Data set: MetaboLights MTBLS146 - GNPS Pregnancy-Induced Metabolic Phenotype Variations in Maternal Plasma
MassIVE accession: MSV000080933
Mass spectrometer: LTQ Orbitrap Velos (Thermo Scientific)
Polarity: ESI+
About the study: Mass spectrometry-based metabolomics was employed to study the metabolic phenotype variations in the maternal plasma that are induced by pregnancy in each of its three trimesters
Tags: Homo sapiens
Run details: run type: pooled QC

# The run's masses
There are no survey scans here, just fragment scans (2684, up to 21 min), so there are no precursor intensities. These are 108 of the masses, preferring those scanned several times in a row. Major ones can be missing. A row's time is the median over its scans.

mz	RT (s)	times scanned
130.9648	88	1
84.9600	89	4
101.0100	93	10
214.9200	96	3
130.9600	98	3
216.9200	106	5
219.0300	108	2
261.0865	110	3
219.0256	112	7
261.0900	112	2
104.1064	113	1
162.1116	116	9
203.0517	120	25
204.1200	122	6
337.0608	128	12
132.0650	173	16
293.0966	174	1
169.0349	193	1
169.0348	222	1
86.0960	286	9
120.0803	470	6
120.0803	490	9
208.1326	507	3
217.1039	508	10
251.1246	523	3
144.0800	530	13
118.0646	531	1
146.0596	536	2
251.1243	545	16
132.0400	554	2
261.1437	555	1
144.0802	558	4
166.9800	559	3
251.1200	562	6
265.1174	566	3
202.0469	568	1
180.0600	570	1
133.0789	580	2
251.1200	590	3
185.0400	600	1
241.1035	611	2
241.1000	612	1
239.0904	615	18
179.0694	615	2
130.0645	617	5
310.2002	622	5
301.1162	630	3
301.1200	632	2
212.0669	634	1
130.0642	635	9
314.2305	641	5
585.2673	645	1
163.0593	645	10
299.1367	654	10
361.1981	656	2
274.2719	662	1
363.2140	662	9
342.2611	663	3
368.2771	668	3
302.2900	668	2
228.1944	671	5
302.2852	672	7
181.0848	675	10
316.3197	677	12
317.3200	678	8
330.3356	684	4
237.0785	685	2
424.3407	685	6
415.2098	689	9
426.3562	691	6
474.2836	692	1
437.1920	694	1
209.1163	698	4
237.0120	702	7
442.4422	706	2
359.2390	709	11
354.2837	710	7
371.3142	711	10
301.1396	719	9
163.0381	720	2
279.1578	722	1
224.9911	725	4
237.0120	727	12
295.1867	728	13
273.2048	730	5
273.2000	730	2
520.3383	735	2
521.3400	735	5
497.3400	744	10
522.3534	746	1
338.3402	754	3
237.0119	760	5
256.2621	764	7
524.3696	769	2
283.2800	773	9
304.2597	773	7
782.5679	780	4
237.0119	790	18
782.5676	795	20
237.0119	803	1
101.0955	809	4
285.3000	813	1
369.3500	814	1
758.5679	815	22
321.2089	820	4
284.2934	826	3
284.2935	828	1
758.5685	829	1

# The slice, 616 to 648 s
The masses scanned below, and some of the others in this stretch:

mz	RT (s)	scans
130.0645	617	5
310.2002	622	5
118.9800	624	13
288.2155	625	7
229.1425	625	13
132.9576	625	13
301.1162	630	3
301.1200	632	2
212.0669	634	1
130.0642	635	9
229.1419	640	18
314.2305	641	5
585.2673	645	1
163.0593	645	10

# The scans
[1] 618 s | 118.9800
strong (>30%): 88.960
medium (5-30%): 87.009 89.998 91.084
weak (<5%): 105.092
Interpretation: Likely inorganic or metal-containing ion. This scan alone may not settle the call. Confidence 0.78.

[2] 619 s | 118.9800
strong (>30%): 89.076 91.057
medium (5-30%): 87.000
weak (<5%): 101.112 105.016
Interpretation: Likely inorganic or metal-containing ion. This scan alone may not settle the call. Confidence 0.78.

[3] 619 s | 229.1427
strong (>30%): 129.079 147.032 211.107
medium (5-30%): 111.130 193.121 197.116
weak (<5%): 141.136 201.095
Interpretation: Tentative composition C12H21O4+. This scan alone may not settle the call. Much of the strong signal is not assigned to this ion.

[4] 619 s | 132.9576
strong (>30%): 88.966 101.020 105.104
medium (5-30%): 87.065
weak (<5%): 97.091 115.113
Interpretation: Likely inorganic or metal-containing ion. This scan alone may not settle the call. Confidence 0.75.

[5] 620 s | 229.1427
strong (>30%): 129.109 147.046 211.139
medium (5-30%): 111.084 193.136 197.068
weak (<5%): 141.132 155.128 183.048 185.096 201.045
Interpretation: Tentative composition C12H21O4+. This scan alone may not settle the call. Much of the strong signal is not assigned to this ion.

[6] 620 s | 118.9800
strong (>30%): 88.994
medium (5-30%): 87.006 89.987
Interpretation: Likely inorganic or metal-containing ion. This scan alone may not settle the call. Confidence 0.78.

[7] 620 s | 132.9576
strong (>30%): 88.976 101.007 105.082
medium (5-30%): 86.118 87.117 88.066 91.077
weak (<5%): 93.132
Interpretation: Likely inorganic or metal-containing ion. This scan alone may not settle the call. Confidence 0.73.

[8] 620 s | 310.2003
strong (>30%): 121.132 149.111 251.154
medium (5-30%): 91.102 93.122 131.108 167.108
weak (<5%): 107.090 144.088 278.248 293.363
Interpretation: Tentative composition C15H29NNaO4+. Another ion of the same compound would help confirm this. Much of the strong signal is not assigned to this ion.

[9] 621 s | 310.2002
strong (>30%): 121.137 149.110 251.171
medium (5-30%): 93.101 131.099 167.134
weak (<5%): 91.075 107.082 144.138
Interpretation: The ion is C15H29NNaO4+. Another ion of the same compound would help confirm this. Much of the strong signal is not assigned to this ion.

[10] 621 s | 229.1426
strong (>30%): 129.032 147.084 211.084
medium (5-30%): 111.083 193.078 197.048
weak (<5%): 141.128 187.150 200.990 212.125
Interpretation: Tentative composition C12H21O4+. This scan alone may not settle the call. Much of the strong signal is not assigned to this ion.

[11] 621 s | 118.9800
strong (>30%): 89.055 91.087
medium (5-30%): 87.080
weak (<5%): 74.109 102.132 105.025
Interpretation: Likely inorganic or metal-containing ion. This scan alone may not settle the call. Confidence 0.78.

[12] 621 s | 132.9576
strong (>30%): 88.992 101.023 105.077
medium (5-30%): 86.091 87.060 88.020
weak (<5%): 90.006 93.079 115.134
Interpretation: Likely inorganic or metal-containing ion. This scan alone may not settle the call. Confidence 0.73.

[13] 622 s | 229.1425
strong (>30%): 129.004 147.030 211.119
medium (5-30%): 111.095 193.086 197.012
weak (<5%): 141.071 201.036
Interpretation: The ion is C12H21O4+. This scan alone may not settle the call. Much of the strong signal is not assigned to this ion.

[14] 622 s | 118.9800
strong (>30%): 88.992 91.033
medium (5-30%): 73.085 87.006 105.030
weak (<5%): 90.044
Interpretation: Likely inorganic or metal-containing ion. This scan alone may not settle the call. Confidence 0.78.

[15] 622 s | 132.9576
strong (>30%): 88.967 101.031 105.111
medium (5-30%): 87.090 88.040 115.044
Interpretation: Likely inorganic or metal-containing ion. This scan alone may not settle the call. Confidence 0.70.

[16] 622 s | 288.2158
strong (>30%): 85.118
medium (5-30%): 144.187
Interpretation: Tentative composition C15H30NO4+. This scan alone may not settle the call. Much of the strong signal is not assigned to this ion.

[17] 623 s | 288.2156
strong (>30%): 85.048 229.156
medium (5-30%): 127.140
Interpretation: Tentative composition C15H30NO4+. This scan alone may not settle the call. Much of the strong signal is not assigned to this ion.

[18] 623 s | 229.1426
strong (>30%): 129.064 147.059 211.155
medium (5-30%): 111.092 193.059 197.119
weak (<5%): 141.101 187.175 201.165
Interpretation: The ion is C12H21O4+. This scan alone may not settle the call. Much of the strong signal is not assigned to this ion.

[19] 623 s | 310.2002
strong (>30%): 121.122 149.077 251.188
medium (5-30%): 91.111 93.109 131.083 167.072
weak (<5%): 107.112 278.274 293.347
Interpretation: Tentative composition C15H29NNaO4+. Another ion of the same compound would help confirm this. Much of the strong signal is not assigned to this ion.

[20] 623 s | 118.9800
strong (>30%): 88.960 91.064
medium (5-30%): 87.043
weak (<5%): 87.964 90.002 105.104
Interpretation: Likely inorganic or metal-containing ion. This scan alone may not settle the call. Confidence 0.78.

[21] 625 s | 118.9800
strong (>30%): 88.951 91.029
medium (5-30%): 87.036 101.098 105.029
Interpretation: Likely inorganic or metal-containing ion. This scan alone may not settle the call. Confidence 0.78.

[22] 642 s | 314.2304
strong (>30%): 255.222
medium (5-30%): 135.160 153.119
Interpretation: Tentative composition C17H32NO4+. This scan alone may not settle the call. Much of the strong signal is not assigned to this ion.

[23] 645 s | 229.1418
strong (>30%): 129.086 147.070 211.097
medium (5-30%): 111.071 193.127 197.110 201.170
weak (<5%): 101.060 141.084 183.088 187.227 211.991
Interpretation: Tentative composition C12H21O4+. This scan alone may not settle the call. Much of the strong signal is not assigned to this ion.

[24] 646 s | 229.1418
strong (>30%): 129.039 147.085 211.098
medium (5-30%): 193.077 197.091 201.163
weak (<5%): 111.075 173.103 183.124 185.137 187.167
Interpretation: Tentative composition C12H21O4+. This scan alone may not settle the call. Much of the strong signal is not assigned to this ion.

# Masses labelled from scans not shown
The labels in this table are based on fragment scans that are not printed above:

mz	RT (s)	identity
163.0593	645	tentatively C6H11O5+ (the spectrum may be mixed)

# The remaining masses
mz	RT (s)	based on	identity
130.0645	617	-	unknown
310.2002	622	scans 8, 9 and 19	tentatively C15H29NNaO4+ (the spectrum may be mixed)
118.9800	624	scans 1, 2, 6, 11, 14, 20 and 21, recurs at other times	probably an inorganic or metal-containing ion (perhaps background, or a peak's tail)
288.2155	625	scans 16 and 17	tentatively C15H30NO4+ (the spectrum may be mixed)
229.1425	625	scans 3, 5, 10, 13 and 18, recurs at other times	tentatively C12H21O4+ (the spectrum may be mixed) (perhaps background, or a peak's tail)
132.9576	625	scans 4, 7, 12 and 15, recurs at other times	probably an inorganic or metal-containing ion (perhaps background, or a peak's tail)
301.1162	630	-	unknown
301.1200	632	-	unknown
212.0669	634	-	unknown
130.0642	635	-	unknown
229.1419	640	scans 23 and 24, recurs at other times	tentatively C12H21O4+ (the spectrum may be mixed) (perhaps background, or a peak's tail)
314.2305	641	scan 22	tentatively C17H32NO4+ (the spectrum may be mixed)
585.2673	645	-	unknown